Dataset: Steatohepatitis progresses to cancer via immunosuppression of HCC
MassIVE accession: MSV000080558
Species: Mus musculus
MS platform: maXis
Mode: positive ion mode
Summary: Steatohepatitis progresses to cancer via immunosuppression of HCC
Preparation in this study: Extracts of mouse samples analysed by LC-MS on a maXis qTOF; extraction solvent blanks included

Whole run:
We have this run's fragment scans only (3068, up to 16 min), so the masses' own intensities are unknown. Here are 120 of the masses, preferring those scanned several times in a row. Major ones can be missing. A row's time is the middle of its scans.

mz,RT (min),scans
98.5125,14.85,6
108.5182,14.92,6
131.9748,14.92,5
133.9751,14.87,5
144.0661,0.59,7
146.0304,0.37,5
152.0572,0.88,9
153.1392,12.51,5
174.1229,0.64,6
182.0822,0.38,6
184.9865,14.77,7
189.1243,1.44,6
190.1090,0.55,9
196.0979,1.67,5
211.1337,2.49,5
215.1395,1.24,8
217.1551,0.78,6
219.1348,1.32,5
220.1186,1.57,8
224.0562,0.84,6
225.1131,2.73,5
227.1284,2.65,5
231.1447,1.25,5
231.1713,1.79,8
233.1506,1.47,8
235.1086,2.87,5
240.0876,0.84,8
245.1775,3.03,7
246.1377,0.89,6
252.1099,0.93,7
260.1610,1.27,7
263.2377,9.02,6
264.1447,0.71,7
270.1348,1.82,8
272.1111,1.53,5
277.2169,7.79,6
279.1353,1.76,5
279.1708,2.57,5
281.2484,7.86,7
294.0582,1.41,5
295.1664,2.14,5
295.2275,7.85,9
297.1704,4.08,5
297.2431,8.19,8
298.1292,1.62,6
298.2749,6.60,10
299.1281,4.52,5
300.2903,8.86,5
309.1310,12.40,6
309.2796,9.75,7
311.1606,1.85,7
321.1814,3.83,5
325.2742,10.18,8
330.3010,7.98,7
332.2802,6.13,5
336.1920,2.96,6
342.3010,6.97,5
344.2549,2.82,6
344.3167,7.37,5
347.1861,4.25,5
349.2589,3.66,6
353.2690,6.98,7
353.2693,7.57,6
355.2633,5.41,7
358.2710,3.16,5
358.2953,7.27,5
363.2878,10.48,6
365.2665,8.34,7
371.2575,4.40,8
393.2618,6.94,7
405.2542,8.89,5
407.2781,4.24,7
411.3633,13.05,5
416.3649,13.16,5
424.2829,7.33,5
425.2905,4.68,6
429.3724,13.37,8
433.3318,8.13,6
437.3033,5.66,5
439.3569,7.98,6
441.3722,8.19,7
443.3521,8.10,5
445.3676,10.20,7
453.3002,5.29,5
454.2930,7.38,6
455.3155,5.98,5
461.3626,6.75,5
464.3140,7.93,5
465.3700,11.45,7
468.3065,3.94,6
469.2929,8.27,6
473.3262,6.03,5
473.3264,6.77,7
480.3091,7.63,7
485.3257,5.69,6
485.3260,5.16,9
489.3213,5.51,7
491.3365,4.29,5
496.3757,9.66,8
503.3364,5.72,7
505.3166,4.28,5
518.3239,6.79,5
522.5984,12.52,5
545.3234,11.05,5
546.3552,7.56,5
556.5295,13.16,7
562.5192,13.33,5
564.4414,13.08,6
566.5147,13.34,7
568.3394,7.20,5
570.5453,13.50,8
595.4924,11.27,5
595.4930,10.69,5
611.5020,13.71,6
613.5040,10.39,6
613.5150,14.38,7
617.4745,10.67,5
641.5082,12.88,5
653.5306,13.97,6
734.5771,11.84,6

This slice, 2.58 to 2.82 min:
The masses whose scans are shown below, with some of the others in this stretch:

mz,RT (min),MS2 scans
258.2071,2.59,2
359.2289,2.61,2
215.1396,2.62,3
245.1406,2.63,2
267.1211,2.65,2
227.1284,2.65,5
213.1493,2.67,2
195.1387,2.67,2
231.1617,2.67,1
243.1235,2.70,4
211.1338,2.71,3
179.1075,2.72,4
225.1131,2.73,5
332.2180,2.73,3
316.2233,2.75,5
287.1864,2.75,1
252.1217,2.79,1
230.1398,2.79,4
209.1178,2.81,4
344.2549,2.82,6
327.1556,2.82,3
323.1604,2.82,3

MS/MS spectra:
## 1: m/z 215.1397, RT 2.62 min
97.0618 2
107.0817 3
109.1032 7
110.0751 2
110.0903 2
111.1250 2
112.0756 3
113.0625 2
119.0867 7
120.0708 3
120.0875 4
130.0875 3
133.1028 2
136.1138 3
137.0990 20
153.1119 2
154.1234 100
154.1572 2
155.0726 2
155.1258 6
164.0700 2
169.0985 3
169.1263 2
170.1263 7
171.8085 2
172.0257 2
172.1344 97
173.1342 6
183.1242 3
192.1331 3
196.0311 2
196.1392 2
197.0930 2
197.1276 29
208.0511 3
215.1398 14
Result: C10H19N2O3+; most likely C10H18N2O3 as [M+H]+. No structure assigned.
Chance of each structure for C10H18N2O3 [M+H]+: Dethiobiotin, CC1NC(=O)NC1CCCCCC(=O)O: 0.38 | 2-[1-[(carbamoylamino)methyl]cyclohexyl]acetic acid, NC(=O)NCC1(CC(=O)O)CCCCC1: 0.16 | other: 0.46
Peak assignments: 119.0867 = C9H11+ | 154.1234 = C9H16NO+ (CH3NO2 lost) | 172.1344 = C9H18NO2+ (HNCO lost) | 197.1276 = C10H17N2O2+ (H2O lost) | 215.1398 = C10H19N2O3+ (precursor)

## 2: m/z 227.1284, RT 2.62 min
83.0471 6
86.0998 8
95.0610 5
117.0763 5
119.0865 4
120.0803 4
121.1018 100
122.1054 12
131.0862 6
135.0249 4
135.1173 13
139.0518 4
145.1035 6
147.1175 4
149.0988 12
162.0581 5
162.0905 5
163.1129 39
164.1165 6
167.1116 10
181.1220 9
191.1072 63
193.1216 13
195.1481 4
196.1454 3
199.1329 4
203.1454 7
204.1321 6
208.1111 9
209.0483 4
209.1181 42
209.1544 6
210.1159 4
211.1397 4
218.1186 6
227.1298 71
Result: The ion is C12H19O4+.
Peak assignments: 121.1018 = C9H13+ | 131.0862 = C10H11+ | 135.1173 = C10H15+ (C2H4O4 lost) | 163.1129 = C11H15O+ (CH2O2 + H2O lost) | 181.1220 = C11H17O2+ (CH2O2 lost) | 191.1072 = C12H15O2+ (2 H2O lost) | 209.1181 = C12H17O3+ (H2O lost) | 227.1298 = C12H19O4+ (precursor)

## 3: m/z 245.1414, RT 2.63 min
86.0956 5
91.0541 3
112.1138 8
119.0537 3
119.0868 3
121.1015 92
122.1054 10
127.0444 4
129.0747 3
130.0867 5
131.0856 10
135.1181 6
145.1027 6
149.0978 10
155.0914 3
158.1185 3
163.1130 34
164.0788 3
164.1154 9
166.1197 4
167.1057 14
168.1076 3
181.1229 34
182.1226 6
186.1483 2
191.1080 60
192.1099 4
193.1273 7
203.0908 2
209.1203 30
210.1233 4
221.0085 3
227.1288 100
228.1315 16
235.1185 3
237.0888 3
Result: C12H21O5+; most likely C12H20O5 as [M+H]+. No structure assigned.
Peak assignments: 121.1015 = C9H13+ | 131.0856 = C10H11+ | 135.1181 = C10H15+ | 145.1027 = C11H13+ | 149.0978 = C10H13O+ | 163.1130 = C11H15O+ | 167.1057 = C10H15O2+ (C2H6O3 lost) | 181.1229 = C11H17O2+ (CH2O2 + H2O lost) | 191.1080 = C12H15O2+ (3 H2O lost) | 227.1288 = C12H19O4+ (H2O lost)

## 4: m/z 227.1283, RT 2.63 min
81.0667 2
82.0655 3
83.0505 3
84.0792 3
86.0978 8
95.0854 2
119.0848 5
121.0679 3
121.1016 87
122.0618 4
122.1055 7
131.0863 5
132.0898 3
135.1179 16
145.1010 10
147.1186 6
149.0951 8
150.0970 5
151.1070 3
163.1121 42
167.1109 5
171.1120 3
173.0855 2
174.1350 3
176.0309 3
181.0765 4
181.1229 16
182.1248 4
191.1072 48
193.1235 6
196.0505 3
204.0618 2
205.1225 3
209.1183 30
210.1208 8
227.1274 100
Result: Comes out with scan 3, and together they fit one molecule, C12H20O5, as [M+H]+ there and [M+H-H2O]+ here. The ion is then C12H19O4+.
Peak assignments: 119.0848 = C9H11+ | 121.1016 = C9H13+ | 131.0863 = C10H11+ | 135.1179 = C10H15+ (C2H4O4 lost) | 145.1010 = C11H13+ | 149.0951 = C10H13O+ (C2H6O3 lost) | 163.1121 = C11H15O+ (CH2O2 + H2O lost) | 181.1229 = C11H17O2+ (CH2O2 lost) | 191.1072 = C12H15O2+ (2 H2O lost) | 209.1183 = C12H17O3+ (H2O lost) | 227.1274 = C12H19O4+ (precursor)

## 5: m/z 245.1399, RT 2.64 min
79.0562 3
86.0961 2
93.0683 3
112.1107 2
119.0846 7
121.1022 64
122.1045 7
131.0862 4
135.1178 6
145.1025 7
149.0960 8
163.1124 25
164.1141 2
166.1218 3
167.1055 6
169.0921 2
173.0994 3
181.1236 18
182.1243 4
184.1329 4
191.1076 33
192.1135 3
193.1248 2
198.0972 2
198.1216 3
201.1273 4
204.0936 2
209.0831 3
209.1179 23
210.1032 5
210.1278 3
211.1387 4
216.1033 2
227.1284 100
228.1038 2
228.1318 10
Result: C12H21O5+; most likely C12H20O5 as [M+H]+. No structure assigned.
Peak assignments: 119.0846 = C9H11+ | 121.1022 = C9H13+ | 135.1178 = C10H15+ | 145.1025 = C11H13+ | 149.0960 = C10H13O+ | 163.1124 = C11H15O+ | 181.1236 = C11H17O2+ (CH2O2 + H2O lost) | 191.1076 = C12H15O2+ (3 H2O lost) | 209.1179 = C12H17O3+ (2 H2O lost) | 227.1284 = C12H19O4+ (H2O lost)

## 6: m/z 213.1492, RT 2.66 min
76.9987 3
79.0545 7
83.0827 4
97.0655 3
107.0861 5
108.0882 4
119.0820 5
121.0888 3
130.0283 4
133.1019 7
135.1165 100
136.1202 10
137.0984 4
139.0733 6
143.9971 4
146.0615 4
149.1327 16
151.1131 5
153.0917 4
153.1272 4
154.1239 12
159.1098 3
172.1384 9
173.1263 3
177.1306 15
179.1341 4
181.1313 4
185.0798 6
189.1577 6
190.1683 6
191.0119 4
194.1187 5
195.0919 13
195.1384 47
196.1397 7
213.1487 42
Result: C12H21O3+; most likely C12H20O3 as [M+H]+. No structure assigned.
Chance of each structure for C12H20O3 [M+H]+: Dihydrojasmonic Acid, CCCCCC1C(=O)CCC1CC(=O)O: 0.10 | other: 0.90
Peak assignments: 79.0545 = C6H7+ | 107.0861 = C8H11+ | 133.1019 = C10H13+ | 135.1165 = C10H15+ (C2H6O3 lost) | 149.1327 = C11H17+ (CH2O2 + H2O lost) | 151.1131 = C10H15O+ (C2H6O2 lost) | 153.1272 = C10H17O+ (C2H4O2 lost) | 195.1384 = C12H19O2+ (H2O lost) | 213.1487 = C12H21O3+ (precursor)

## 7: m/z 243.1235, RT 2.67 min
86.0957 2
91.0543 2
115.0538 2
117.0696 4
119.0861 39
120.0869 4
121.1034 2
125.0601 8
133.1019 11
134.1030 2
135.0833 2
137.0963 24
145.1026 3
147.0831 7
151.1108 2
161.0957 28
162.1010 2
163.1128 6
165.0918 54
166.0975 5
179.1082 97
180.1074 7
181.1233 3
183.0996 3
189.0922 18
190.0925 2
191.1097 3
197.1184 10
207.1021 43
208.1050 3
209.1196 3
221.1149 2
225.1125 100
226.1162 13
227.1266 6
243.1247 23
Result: C12H19O5+; most likely C12H18O5 as [M+H]+. No structure assigned.
Chance of each structure for C12H18O5 [M+H]+: O=C(O)CCC12CCCCC1(O)OC(=O)CC2: 0.10 | O=C(O)CCC1(CCC(=O)O)CCCCC1=O: 0.09 | O=C(O)CCCCC1C(=O)CCC1CC(=O)O (in silico): 0.07 | CC1CCC(CC(=O)O)C(CCC(=O)O)C1=O: 0.05 | 3-[3-(2-carboxyethyl)-2-oxocyclohexyl]propanoic acid, O=C(O)CCC1CCCC(CCC(=O)O)C1=O: 0.04 | other: 0.65
Peak assignments: 119.0861 = C9H11+ | 125.0601 = C7H9O2+ | 133.1019 = C10H13+ | 137.0963 = C9H13O+ | 161.0957 = C11H13O+ | 163.1128 = C11H15O+ (CH4O4 lost) | 165.0918 = C10H13O2+ (C2H6O3 lost) | 179.1082 = C11H15O2+ (CH2O2 + H2O lost) | 189.0922 = C12H13O2+ (3 H2O lost) | 197.1184 = C11H17O3+ (CH2O2 lost) | 207.1021 = C12H15O3+ (2 H2O lost) | 225.1125 = C12H17O4+ (H2O lost) | 243.1247 = C12H19O5+ (precursor)

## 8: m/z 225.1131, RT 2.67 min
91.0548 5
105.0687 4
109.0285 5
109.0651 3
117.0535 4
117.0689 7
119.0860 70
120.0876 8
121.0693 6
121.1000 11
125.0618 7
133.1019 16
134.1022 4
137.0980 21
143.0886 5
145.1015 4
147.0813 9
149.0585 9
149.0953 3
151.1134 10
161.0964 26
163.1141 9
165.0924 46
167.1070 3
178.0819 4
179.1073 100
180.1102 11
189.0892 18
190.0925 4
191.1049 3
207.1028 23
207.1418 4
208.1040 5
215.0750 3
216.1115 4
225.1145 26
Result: Comes out with scan 7, and together they fit one molecule, C12H18O5, as [M+H]+ there and [M+H-H2O]+ here. So this ion is probably C12H17O4+.
Peak assignments: 91.0548 = C7H7+ | 109.0285 = C6H5O2+ | 117.0689 = C9H9+ | 119.0860 = C9H11+ | 133.1019 = C10H13+ (C2H4O4 lost) | 145.1015 = C11H13+ (CH4O4 lost) | 147.0813 = C10H11O+ (C2H6O3 lost) | 151.1134 = C10H15O+ (C2H2O3 lost) | 161.0964 = C11H13O+ (CH2O2 + H2O lost) | 165.0924 = C10H13O2+ (C2H4O2 lost) | 179.1073 = C11H15O2+ (CH2O2 lost) | 207.1028 = C12H15O3+ (H2O lost) | 225.1145 = C12H17O4+ (precursor)

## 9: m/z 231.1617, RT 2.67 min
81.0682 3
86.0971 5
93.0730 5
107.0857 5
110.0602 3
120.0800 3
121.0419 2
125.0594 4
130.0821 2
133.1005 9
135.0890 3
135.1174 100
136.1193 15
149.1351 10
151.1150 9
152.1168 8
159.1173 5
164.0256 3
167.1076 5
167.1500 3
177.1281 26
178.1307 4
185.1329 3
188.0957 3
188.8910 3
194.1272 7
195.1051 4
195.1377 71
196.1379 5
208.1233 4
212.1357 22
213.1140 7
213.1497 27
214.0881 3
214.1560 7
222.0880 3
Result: Small ions: 159.1173 C12H15+. Formula: undetermined. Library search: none.

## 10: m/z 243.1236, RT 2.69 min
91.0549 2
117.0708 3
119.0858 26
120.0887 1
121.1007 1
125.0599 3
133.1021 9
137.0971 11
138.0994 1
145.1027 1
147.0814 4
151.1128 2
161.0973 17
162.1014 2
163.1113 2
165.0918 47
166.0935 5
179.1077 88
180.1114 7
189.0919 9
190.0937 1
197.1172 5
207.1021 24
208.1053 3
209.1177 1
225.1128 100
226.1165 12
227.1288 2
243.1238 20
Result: C12H19O5+; most likely C12H18O5 as [M+H]+. No structure assigned.
Chance of each structure for C12H18O5 [M+H]+: O=C(O)CCC12CCCCC1(O)OC(=O)CC2: 0.10 | O=C(O)CCC1(CCC(=O)O)CCCCC1=O: 0.09 | O=C(O)CCCCC1C(=O)CCC1CC(=O)O (in silico): 0.07 | CC1CCC(CC(=O)O)C(CCC(=O)O)C1=O: 0.05 | 3-[3-(2-carboxyethyl)-2-oxocyclohexyl]propanoic acid, O=C(O)CCC1CCCC(CCC(=O)O)C1=O: 0.04 | other: 0.65
Peak assignments: 119.0858 = C9H11+ | 133.1021 = C10H13+ | 137.0971 = C9H13O+ | 161.0973 = C11H13O+ | 165.0918 = C10H13O2+ (C2H6O3 lost) | 179.1077 = C11H15O2+ (CH2O2 + H2O lost) | 189.0919 = C12H13O2+ (3 H2O lost) | 197.1172 = C11H17O3+ (CH2O2 lost) | 207.1021 = C12H15O3+ (2 H2O lost) | 225.1128 = C12H17O4+ (H2O lost) | 243.1238 = C12H19O5+ (precursor)

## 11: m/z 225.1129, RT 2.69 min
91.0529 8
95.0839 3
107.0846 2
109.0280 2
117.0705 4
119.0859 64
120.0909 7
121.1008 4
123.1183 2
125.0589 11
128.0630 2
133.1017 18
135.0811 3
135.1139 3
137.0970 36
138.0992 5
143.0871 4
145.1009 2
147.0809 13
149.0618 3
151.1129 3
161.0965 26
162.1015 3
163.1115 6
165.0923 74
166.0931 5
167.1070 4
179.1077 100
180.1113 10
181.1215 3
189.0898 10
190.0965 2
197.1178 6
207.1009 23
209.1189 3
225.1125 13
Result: Comes out with scan 7, and together they fit one molecule, C12H18O5, as [M+H]+ there and [M+H-H2O]+ here. The ion is then C12H17O4+.
Peak assignments: 117.0705 = C9H9+ | 119.0859 = C9H11+ | 121.1008 = C9H13+ | 125.0589 = C7H9O2+ | 133.1017 = C10H13+ (C2H4O4 lost) | 137.0970 = C9H13O+ (C3H4O3 lost) | 147.0809 = C10H11O+ (C2H6O3 lost) | 161.0965 = C11H13O+ (CH2O2 + H2O lost) | 163.1115 = C11H15O+ (CH2O3 lost) | 165.0923 = C10H13O2+ (C2H4O2 lost) | 167.1070 = C10H15O2+ (C2H2O2 lost) | 179.1077 = C11H15O2+ (CH2O2 lost) | 189.0898 = C12H13O2+ (2 H2O lost) | 197.1178 = C11H17O3+ (CO lost) | 207.1009 = C12H15O3+ (H2O lost) | 225.1125 = C12H17O4+ (precursor)

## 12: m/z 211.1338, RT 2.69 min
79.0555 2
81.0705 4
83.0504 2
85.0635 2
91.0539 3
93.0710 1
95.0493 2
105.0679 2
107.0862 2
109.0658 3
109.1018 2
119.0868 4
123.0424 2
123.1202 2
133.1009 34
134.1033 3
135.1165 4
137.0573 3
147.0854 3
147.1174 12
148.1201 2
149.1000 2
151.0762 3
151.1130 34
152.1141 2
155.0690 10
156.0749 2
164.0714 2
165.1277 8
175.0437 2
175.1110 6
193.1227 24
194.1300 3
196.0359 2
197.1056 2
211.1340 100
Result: C12H18O3, seen as [M+H]+. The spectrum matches Jasmonic acid, CCC=CCC1C(=O)CCC1CC(=O)O (MSI level 2).
Peak assignments: 79.0555 = C6H7+ | 81.0705 = C6H9+ | 83.0504 = C5H7O+ | 91.0539 = C7H7+ | 93.0710 = C7H9+ | 95.0493 = C6H7O+ | 107.0862 = C8H11+ | 109.0658 = C7H9O+ | 109.1018 = C8H13+ | 119.0868 = C9H11+ (C3H8O3 lost) | 133.1009 = C10H13+ (C2H6O3 lost) | 147.1174 = C11H15+ (CH2O2 + H2O lost) | 151.0762 = C9H11O2+ (C3H8O lost) | 151.1130 = C10H15O+ (C2H4O2 lost) | 165.1277 = C11H17O+ (CH2O2 lost) | 175.1110 = C12H15O+ (2 H2O lost) | 193.1227 = C12H17O2+ (H2O lost) | 211.1340 = C12H19O3+ (precursor)

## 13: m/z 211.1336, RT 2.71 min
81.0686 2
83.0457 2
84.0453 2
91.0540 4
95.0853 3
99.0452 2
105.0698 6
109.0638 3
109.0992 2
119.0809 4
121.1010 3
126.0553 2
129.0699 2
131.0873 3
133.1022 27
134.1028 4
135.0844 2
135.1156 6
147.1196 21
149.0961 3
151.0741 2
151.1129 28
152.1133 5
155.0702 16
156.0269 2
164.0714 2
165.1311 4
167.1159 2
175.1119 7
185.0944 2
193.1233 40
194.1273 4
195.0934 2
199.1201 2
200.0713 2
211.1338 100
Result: C12H18O3, [M+H]+: Jasmonic acid or an isomer (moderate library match). C1(CC=CCC)C(=O)CCC1CC(=O)O.
Peak assignments: 91.0540 = C7H7+ | 95.0853 = C7H11+ | 105.0698 = C8H9+ | 109.0638 = C7H9O+ | 121.1010 = C9H13+ (C3H6O3 lost) | 133.1022 = C10H13+ (C2H6O3 lost) | 149.0961 = C10H13O+ (C2H6O2 lost) | 151.1129 = C10H15O+ (C2H4O2 lost) | 155.0702 = C8H11O3+ (C4H8 lost) | 175.1119 = C12H15O+ (2 H2O lost) | 193.1233 = C12H17O2+ (H2O lost) | 211.1338 = C12H19O3+ (precursor)

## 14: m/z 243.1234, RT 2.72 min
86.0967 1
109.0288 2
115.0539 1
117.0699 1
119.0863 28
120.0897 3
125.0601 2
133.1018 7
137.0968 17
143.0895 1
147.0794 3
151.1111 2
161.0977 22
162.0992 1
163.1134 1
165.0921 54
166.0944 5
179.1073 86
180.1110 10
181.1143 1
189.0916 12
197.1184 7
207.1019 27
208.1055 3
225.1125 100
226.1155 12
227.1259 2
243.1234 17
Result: C12H19O5+; most likely C12H18O5 as [M+H]+. No structure assigned.
Chance of each structure for C12H18O5 [M+H]+: O=C(O)CCC12CCCCC1(O)OC(=O)CC2: 0.10 | O=C(O)CCC1(CCC(=O)O)CCCCC1=O: 0.09 | O=C(O)CCCCC1C(=O)CCC1CC(=O)O (in silico): 0.07 | CC1CCC(CC(=O)O)C(CCC(=O)O)C1=O: 0.05 | 3-[3-(2-carboxyethyl)-2-oxocyclohexyl]propanoic acid, O=C(O)CCC1CCCC(CCC(=O)O)C1=O: 0.04 | other: 0.65
Peak assignments: 119.0863 = C9H11+ | 133.1018 = C10H13+ | 137.0968 = C9H13O+ | 161.0977 = C11H13O+ | 165.0921 = C10H13O2+ (C2H6O3 lost) | 179.1073 = C11H15O2+ (CH2O2 + H2O lost) | 189.0916 = C12H13O2+ (3 H2O lost) | 197.1184 = C11H17O3+ (CH2O2 lost) | 207.1019 = C12H15O3+ (2 H2O lost) | 225.1125 = C12H17O4+ (H2O lost) | 243.1234 = C12H19O5+ (precursor)

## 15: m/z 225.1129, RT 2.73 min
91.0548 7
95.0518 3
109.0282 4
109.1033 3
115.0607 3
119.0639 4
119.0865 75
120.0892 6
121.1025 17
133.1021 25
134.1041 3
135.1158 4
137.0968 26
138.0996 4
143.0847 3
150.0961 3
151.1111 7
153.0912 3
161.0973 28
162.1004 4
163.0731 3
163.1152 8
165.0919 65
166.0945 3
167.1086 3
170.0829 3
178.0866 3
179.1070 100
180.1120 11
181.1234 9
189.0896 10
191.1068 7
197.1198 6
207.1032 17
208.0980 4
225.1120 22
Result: Elutes with scan 7, and the two masses fit one molecule, C12H18O5, as [M+H]+ there and [M+H-H2O]+ here. The ion is then C12H17O4+.
Peak assignments: 91.0548 = C7H7+ | 109.0282 = C6H5O2+ | 119.0865 = C9H11+ | 121.1025 = C9H13+ | 133.1021 = C10H13+ (C2H4O4 lost) | 137.0968 = C9H13O+ (C3H4O3 lost) | 151.1111 = C10H15O+ (C2H2O3 lost) | 161.0973 = C11H13O+ (CH2O2 + H2O lost) | 165.0919 = C10H13O2+ (C2H4O2 lost) | 179.1070 = C11H15O2+ (CH2O2 lost) | 181.1234 = C11H17O2+ (CO2 lost) | 207.1032 = C12H15O3+ (H2O lost) | 225.1120 = C12H17O4+ (precursor)

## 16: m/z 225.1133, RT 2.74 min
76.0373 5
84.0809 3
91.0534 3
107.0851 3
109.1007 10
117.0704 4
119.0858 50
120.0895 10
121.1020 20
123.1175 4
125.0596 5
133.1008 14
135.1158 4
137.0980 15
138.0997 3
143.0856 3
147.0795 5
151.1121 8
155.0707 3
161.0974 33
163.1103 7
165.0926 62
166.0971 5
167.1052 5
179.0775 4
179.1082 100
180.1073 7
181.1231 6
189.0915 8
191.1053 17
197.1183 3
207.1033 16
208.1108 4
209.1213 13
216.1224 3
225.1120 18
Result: Elutes with scan 7, and the two masses fit one molecule, C12H18O5, as [M+H]+ there and [M+H-H2O]+ here. That would make the ion C12H17O4+.
Peak assignments: 109.1007 = C8H13+ | 119.0858 = C9H11+ | 121.1020 = C9H13+ | 125.0596 = C7H9O2+ | 133.1008 = C10H13+ (C2H4O4 lost) | 135.1158 = C10H15+ (C2H2O4 lost) | 147.0795 = C10H11O+ (C2H6O3 lost) | 151.1121 = C10H15O+ (C2H2O3 lost) | 161.0974 = C11H13O+ (CH2O2 + H2O lost) | 165.0926 = C10H13O2+ (C2H4O2 lost) | 179.1082 = C11H15O2+ (CH2O2 lost) | 181.1231 = C11H17O2+ (CO2 lost) | 189.0915 = C12H13O2+ (2 H2O lost) | 207.1033 = C12H15O3+ (H2O lost) | 225.1120 = C12H17O4+ (precursor)

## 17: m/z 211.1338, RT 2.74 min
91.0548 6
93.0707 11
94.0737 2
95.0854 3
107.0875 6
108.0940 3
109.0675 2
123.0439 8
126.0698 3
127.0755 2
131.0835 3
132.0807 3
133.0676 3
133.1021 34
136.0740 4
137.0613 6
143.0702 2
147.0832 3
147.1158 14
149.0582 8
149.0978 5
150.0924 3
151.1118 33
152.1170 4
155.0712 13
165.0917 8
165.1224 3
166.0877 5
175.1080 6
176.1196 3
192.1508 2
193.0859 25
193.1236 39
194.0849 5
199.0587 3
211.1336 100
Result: Formula C12H18O3, ion [M+H]+. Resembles Jasmonic acid (OC(=O)CC1CCC(=O)C1CC=CCC) but not peak for peak; possibly an isomer. Class: Fatty Acyls.
Peak assignments: 91.0548 = C7H7+ | 93.0707 = C7H9+ | 95.0854 = C7H11+ | 127.0755 = C7H11O2+ (C5H8O lost) | 133.1021 = C10H13+ (C2H6O3 lost) | 137.0613 = C8H9O2+ (C4H10O lost) | 147.1158 = C11H15+ (CH2O2 + H2O lost) | 149.0978 = C10H13O+ (C2H6O2 lost) | 151.1118 = C10H15O+ (C2H4O2 lost) | 155.0712 = C8H11O3+ (C4H8 lost) | 193.1236 = C12H17O2+ (H2O lost) | 211.1336 = C12H19O3+ (precursor)

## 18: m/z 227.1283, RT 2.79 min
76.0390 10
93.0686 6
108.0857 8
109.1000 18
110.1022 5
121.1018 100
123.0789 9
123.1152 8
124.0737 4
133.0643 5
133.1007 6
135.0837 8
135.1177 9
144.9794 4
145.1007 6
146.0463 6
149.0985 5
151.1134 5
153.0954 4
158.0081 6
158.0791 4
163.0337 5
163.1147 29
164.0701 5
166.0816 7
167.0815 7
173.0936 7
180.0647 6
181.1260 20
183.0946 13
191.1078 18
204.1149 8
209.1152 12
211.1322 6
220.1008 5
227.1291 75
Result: Comes out with scan 3, and together they fit one molecule, C12H20O5, as [M+H]+ there and [M+H-H2O]+ here. So this ion is probably C12H19O4+.
Peak assignments: 121.1018 = C9H13+ | 133.0643 = C9H9O+ | 133.1007 = C10H13+ (C2H6O4 lost) | 135.1177 = C10H15+ (C2H4O4 lost) | 145.1007 = C11H13+ | 151.1134 = C10H15O+ (C2H4O3 lost) | 191.1078 = C12H15O2+ (2 H2O lost) | 227.1291 = C12H19O4+ (precursor)

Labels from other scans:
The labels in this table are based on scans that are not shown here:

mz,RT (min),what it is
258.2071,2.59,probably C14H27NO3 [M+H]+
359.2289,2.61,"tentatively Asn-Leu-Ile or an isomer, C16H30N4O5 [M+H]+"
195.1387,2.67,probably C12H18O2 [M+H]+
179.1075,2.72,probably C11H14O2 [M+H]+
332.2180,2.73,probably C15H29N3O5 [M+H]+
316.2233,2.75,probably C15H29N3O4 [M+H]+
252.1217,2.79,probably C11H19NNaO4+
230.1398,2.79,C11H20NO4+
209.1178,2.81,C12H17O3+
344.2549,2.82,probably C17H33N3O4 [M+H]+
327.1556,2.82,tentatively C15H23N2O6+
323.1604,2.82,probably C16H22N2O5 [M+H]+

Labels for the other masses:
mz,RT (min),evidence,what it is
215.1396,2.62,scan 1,probably C10H18N2O3 [M+H]+
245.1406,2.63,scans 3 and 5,probably C12H20O5 [M+H]+
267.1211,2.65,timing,probably [M+Na]+ of the molecule that gives 245.1406 (C12H20O5)
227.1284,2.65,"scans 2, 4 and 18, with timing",probably [M+H-H2O]+ of the molecule that gives 245.1406 (C12H20O5)
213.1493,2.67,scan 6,probably C12H20O3 [M+H]+
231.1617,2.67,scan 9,unknown
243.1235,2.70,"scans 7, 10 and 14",probably C12H18O5 [M+H]+
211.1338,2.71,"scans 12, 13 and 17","putatively Jasmonic acid, C12H18O3 [M+H]+"
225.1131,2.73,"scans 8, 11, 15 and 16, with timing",probably [M+H-H2O]+ of the molecule that gives 243.1235 (C12H18O5)
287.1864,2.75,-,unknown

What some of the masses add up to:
- At 2.63 min, 3 masses probably come from one molecule, C12H20O5: 245.1406 [M+H]+, 267.1211 [M+Na]+ and 227.1284 [M+H-H2O]+.
- At 2.70 min, 2 masses probably come from one molecule, C12H18O5: 243.1235 [M+H]+ and 225.1131 [M+H-H2O]+.